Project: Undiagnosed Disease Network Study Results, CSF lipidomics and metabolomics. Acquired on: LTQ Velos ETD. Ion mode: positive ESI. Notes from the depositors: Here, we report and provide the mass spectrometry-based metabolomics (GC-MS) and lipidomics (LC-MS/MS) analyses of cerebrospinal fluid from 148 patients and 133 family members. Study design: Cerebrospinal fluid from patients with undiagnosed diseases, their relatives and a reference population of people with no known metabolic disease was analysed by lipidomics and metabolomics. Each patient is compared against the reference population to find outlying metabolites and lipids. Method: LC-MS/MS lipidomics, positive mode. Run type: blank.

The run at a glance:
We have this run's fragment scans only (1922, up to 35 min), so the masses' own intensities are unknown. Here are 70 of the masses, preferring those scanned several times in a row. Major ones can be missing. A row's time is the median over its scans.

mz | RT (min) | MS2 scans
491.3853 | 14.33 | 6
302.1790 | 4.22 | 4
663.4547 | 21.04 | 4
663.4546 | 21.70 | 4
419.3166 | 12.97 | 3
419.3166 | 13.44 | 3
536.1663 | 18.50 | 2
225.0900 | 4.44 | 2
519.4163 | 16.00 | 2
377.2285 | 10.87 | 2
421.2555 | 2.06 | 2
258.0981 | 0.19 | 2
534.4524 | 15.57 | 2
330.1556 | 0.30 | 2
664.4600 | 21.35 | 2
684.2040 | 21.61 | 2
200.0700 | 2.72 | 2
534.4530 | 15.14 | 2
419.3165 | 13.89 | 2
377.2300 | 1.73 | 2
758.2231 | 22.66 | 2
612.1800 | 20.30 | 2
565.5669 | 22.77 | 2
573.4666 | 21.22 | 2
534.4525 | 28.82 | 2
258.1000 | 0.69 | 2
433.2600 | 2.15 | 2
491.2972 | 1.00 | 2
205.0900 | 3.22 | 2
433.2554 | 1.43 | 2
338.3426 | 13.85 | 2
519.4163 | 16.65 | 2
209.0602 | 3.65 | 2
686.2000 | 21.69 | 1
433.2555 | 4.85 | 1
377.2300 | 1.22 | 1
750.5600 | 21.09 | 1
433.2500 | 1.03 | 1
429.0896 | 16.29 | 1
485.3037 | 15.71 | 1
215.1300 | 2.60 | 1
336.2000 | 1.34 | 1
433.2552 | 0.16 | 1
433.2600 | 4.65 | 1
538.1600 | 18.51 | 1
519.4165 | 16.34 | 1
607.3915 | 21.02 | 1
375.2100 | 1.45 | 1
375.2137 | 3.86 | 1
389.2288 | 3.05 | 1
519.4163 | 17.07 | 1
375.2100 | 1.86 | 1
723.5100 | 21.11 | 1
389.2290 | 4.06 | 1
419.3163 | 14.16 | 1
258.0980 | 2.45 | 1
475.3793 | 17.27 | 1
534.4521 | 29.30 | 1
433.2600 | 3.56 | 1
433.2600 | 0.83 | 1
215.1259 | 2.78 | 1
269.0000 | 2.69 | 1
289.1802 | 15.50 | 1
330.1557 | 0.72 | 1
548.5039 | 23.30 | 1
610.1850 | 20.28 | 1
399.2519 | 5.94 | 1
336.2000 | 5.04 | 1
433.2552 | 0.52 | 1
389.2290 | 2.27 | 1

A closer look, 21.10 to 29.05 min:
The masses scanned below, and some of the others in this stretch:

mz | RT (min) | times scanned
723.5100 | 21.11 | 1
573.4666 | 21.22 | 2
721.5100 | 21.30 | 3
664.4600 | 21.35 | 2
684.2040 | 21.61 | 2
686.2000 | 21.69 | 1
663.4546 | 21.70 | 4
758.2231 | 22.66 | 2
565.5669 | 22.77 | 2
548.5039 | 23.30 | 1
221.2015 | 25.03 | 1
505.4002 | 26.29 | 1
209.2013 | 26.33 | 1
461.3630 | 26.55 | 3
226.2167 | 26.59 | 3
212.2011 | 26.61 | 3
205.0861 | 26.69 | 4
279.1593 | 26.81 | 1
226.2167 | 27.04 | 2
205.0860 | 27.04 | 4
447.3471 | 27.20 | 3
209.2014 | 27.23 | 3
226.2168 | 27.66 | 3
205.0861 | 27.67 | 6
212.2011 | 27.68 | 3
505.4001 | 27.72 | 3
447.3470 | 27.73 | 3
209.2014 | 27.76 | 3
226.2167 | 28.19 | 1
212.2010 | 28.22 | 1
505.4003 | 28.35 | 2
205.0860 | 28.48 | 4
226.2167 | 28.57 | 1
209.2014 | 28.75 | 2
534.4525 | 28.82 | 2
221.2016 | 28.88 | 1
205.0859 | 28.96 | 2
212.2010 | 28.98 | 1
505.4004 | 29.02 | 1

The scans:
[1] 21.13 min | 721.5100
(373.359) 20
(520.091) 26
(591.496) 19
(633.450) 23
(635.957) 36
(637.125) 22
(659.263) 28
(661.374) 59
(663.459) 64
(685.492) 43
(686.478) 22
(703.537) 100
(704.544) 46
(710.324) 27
Precursor loses H2O + NH3 to 686.478, 2 H2O to 685.492. Formula: undetermined. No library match.

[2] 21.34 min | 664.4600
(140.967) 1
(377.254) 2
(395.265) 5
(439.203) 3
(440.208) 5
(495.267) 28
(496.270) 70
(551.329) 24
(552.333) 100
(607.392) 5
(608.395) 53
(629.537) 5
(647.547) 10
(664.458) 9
[M+H]+ of C42H63O4P; best candidate, uncertain: Tris(2,4-di-tert-butylphenyl)phosphate, CC(C)(C)c1ccc(OP(=O)(Oc2ccc(C(C)(C)C)cc2C(C)(C)C)Oc2ccc(C(C)(C)C)cc2C(C)(C)C)c(C(C)(C)C)c1. The selected precursor is its M+1 isotope peak. Estimated probability 0.52.

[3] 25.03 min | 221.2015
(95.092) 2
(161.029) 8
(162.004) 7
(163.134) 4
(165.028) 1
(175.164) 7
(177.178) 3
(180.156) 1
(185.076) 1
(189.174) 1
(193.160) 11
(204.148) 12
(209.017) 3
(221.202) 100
Precursor loses CH4O to 189.174. Formula: undetermined. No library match.

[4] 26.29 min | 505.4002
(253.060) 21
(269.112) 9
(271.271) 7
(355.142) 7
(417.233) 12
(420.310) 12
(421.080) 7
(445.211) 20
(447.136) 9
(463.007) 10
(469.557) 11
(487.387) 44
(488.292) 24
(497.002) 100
Ion formula probably C30H53N2O4+.

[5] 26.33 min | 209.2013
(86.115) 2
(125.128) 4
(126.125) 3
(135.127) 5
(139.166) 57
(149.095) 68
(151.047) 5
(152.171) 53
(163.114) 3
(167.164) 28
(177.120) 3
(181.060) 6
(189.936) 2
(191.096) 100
Composition C13H25N2+; not identified further. This scan alone may not settle the call.

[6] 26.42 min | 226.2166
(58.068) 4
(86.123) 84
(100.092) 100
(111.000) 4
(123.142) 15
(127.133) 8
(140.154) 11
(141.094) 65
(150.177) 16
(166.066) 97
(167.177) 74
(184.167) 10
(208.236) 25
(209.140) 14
Ion formula probably C14H28NO+. This scan alone may not settle the call. Some main peaks are unassigned, so the spectrum may be mixed.

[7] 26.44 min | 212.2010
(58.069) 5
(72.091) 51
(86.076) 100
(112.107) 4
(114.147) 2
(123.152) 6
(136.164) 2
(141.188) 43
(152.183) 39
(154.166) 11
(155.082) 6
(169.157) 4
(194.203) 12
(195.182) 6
Ion formula probably C13H26NO+. This scan alone may not settle the call. Some main peaks are unassigned, so the spectrum may be mixed.

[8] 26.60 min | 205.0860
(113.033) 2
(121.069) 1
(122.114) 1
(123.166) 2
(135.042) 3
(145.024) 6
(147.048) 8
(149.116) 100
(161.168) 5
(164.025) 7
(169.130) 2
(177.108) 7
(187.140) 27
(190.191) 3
Composition C12H13O3+; not identified further. This scan alone may not settle the call. Some main peaks are unassigned, so the spectrum may be mixed.

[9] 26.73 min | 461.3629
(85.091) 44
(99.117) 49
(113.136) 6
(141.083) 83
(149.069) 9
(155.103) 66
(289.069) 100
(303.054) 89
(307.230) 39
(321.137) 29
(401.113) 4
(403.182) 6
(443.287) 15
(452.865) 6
Ion formula probably C29H49O4+. This scan alone may not settle the call. Some main peaks are unassigned, so the spectrum may be mixed.

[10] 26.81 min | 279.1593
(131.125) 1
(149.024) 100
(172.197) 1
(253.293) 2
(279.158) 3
C16H23O4+; most likely C16H22O4 as [M+H]+. No structure assigned. Estimated probability 0.81. Likely class: Benzene and substituted derivatives.
Assigned peaks: 149.024 = C8H5O3+ loss of C8H18O | 279.158 = C16H23O4+ (precursor)
Candidates for C16H22O4 [M+H]+, with the chance of each: 26% Dibutyl phthalate, CCCCOC(=O)c1ccccc1C(=O)OCCCC | 5% Diisobutyl phthalate, CC(C)COC(=O)c1ccccc1C(=O)OCC(C)C | 5% Octyl hydrogen phthalate, CCCCCCCCOC(=O)c1ccccc1C(=O)O | 64% something else

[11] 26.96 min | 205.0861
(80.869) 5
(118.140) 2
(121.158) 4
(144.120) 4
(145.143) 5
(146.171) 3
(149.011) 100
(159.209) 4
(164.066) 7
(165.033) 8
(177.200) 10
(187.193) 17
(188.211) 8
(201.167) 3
Ion formula probably C12H13O3+. This scan alone may not settle the call. Some main peaks are unassigned, so the spectrum may be mixed.

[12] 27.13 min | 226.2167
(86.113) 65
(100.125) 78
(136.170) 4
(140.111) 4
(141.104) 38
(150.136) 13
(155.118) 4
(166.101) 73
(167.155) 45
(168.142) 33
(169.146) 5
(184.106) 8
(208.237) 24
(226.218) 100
Ion formula probably C14H28NO+. Some main peaks are unassigned, so the spectrum may be mixed.

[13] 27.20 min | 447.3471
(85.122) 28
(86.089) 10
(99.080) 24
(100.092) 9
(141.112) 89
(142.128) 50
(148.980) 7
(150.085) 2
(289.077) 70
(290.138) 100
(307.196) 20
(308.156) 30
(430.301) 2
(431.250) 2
Ion formula probably C28H47O4+. This scan alone may not settle the call. Some main peaks are unassigned, so the spectrum may be mixed.

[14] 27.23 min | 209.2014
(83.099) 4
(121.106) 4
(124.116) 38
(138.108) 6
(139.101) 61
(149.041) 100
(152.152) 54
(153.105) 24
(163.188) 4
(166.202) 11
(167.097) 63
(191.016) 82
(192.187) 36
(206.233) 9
Ion formula probably C13H25N2+. This scan alone may not settle the call.

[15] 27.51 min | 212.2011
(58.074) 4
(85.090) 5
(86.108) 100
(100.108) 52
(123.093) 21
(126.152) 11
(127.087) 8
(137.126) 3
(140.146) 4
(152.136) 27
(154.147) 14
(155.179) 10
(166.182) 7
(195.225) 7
Ion formula probably C13H26NO+.

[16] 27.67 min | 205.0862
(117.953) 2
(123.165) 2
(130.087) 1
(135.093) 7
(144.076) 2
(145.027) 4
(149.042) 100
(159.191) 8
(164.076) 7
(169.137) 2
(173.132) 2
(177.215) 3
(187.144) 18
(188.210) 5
Ion formula probably C12H13O3+. This scan alone may not settle the call. Some main peaks are unassigned, so the spectrum may be mixed.

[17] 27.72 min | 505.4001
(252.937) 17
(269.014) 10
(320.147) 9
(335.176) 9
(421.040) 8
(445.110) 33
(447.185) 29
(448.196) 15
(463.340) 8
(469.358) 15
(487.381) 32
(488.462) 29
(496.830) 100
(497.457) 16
Ion formula probably C30H53N2O4+. This scan alone may not settle the call.

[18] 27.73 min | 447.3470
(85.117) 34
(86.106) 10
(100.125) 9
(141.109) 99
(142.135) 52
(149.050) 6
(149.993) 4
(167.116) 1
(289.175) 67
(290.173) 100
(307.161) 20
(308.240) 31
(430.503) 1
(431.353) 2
Ion formula probably C28H47O4+. This scan alone may not settle the call. Some main peaks are unassigned, so the spectrum may be mixed.

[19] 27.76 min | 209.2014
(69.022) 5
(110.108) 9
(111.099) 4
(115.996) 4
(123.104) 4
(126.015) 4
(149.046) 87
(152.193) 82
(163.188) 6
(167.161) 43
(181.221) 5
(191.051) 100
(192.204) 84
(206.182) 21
Composition C13H25N2+; not identified further. This scan alone may not settle the call.

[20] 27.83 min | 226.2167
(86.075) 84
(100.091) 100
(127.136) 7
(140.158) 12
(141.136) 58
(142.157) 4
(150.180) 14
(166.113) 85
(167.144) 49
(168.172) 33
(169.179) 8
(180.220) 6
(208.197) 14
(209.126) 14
Ion formula probably C14H28NO+. This scan alone may not settle the call. Some main peaks are unassigned, so the spectrum may be mixed.

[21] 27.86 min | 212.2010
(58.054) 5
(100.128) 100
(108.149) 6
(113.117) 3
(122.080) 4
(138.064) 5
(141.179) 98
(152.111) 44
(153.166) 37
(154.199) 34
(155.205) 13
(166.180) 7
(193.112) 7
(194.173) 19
Composition C13H26NO+; not identified further. This scan alone may not settle the call. Some main peaks are unassigned, so the spectrum may be mixed.

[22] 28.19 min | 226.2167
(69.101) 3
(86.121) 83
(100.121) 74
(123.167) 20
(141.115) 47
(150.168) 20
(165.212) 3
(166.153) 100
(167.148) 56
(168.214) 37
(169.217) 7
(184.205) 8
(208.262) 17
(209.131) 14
Ion formula probably C14H28NO+. This scan alone may not settle the call. Some main peaks are unassigned, so the spectrum may be mixed.

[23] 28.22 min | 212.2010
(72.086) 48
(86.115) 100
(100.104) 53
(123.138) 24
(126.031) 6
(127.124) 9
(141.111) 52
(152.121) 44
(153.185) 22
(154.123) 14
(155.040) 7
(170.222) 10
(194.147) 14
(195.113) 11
Ion formula probably C13H26NO+. Some main peaks are unassigned, so the spectrum may be mixed.

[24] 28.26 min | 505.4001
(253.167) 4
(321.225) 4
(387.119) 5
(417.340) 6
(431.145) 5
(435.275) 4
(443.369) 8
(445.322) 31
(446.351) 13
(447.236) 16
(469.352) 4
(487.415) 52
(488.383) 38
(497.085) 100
Ion formula probably C30H53N2O4+. This scan alone may not settle the call. Some main peaks are unassigned, so the spectrum may be mixed.

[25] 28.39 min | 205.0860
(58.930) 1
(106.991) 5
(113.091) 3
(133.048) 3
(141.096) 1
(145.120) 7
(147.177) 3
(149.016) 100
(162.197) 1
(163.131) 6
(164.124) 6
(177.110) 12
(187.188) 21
Ion formula probably C12H13O3+. This scan alone may not settle the call. Some main peaks are unassigned, so the spectrum may be mixed.

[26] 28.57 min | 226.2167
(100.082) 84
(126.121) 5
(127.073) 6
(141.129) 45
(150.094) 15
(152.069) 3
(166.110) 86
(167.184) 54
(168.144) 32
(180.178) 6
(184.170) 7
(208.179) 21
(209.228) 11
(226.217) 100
Composition C14H28NO+; not identified further. This scan alone may not settle the call. Some main peaks are unassigned, so the spectrum may be mixed.

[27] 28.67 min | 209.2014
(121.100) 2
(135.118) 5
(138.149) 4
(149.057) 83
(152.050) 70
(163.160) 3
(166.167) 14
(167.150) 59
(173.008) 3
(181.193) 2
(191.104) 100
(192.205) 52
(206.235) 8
Composition C13H25N2+; not identified further. This scan alone may not settle the call.

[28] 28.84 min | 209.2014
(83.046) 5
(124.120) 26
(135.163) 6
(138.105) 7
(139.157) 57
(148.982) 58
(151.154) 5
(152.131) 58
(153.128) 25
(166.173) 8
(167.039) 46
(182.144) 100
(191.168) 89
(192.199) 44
Ion formula probably C13H25N2+. This scan alone may not settle the call.

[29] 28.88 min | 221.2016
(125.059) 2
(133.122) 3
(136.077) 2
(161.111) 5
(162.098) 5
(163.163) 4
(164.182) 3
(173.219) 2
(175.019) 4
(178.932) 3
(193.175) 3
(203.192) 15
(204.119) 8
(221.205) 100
Precursor loses H2O to 203.192. Formula: undetermined. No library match.

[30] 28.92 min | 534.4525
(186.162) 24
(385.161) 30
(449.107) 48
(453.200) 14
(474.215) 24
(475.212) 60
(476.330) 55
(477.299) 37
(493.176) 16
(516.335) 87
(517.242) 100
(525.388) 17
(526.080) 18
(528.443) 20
Ion formula probably C33H60NO4+. This scan alone may not settle the call. Some main peaks are unassigned, so the spectrum may be mixed.

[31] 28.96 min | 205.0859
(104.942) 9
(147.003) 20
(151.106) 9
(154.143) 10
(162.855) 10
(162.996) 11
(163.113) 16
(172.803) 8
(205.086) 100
Ion formula probably C12H13O3+. This scan alone may not settle the call.

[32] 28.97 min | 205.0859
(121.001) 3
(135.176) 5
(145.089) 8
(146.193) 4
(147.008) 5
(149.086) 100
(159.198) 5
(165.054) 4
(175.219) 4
Composition C12H13O3+; not identified further. This scan alone may not settle the call. Some main peaks are unassigned, so the spectrum may be mixed.

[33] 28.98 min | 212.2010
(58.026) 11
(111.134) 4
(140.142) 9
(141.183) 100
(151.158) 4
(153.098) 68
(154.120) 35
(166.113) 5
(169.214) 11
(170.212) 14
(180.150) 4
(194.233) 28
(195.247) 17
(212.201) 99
Ion formula probably C13H26NO+. This scan alone may not settle the call. Some main peaks are unassigned, so the spectrum may be mixed.

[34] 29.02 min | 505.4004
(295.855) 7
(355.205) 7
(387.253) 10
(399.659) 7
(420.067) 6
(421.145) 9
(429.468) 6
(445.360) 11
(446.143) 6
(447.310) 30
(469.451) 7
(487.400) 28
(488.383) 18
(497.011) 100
Ion formula probably C30H53N2O4+. This scan alone may not settle the call. Some main peaks are unassigned, so the spectrum may be mixed.

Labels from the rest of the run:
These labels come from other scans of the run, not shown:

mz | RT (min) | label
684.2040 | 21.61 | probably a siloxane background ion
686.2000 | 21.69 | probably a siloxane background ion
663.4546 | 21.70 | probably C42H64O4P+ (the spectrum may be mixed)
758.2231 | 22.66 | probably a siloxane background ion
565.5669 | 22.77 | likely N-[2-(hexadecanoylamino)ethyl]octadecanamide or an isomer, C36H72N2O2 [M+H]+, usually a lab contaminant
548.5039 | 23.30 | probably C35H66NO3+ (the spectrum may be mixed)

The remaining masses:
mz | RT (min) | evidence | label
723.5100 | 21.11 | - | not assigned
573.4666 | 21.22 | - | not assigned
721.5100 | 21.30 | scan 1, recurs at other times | not assigned (perhaps background, or a peak's tail)
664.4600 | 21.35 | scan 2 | perhaps an isotope peak of C42H64O4P+
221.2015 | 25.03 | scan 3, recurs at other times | not assigned (perhaps background, or a peak's tail)
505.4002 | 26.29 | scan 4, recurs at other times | tentatively C30H53N2O4+ (perhaps background, or a peak's tail)
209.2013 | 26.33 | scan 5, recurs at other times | probably C13H25N2+ (perhaps background, or a peak's tail)
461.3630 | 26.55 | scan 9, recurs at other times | tentatively C29H49O4+ (the spectrum may be mixed) (perhaps background, or a peak's tail)
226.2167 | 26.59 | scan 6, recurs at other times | tentatively C14H28NO+ (the spectrum may be mixed) (perhaps background, or a peak's tail)
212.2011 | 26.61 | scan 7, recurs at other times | tentatively C13H26NO+ (the spectrum may be mixed) (perhaps background, or a peak's tail)
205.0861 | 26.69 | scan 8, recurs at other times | probably C12H13O3+ (the spectrum may be mixed) (perhaps background, or a peak's tail)
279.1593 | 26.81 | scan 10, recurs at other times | probably C16H22O4 [M+H]+ (perhaps background, or a peak's tail)
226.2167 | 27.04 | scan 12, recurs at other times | tentatively C14H28NO+ (the spectrum may be mixed) (perhaps background, or a peak's tail)
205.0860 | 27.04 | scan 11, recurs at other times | tentatively C12H13O3+ (the spectrum may be mixed) (perhaps background, or a peak's tail)
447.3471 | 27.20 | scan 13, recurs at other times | tentatively C28H47O4+ (the spectrum may be mixed) (perhaps background, or a peak's tail)
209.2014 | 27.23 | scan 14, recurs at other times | tentatively C13H25N2+ (perhaps background, or a peak's tail)
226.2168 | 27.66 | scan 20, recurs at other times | tentatively C14H28NO+ (the spectrum may be mixed) (perhaps background, or a peak's tail)
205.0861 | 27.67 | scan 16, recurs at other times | tentatively C12H13O3+ (the spectrum may be mixed) (perhaps background, or a peak's tail)
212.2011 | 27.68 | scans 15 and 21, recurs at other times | tentatively C13H26NO+ (perhaps background, or a peak's tail)
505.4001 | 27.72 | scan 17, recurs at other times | tentatively C30H53N2O4+ (perhaps background, or a peak's tail)
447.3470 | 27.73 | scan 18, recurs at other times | tentatively C28H47O4+ (the spectrum may be mixed) (perhaps background, or a peak's tail)
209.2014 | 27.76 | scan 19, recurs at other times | probably C13H25N2+ (perhaps background, or a peak's tail)
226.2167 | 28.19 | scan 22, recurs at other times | tentatively C14H28NO+ (the spectrum may be mixed) (perhaps background, or a peak's tail)
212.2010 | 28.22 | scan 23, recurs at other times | tentatively C13H26NO+ (the spectrum may be mixed) (perhaps background, or a peak's tail)
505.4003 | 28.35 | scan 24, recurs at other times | tentatively C30H53N2O4+ (the spectrum may be mixed) (perhaps background, or a peak's tail)
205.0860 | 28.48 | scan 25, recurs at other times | tentatively C12H13O3+ (the spectrum may be mixed) (perhaps background, or a peak's tail)
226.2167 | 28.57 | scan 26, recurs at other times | probably C14H28NO+ (the spectrum may be mixed) (perhaps background, or a peak's tail)
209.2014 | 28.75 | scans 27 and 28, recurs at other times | probably C13H25N2+ (perhaps background, or a peak's tail)
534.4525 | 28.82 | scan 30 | tentatively C33H60NO4+ (the spectrum may be mixed)
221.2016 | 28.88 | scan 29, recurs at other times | not assigned (perhaps background, or a peak's tail)
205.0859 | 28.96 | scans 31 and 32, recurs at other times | tentatively C12H13O3+ (perhaps background, or a peak's tail)
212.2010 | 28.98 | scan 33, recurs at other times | tentatively C13H26NO+ (the spectrum may be mixed) (perhaps background, or a peak's tail)
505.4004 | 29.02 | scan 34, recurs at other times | tentatively C30H53N2O4+ (the spectrum may be mixed) (perhaps background, or a peak's tail)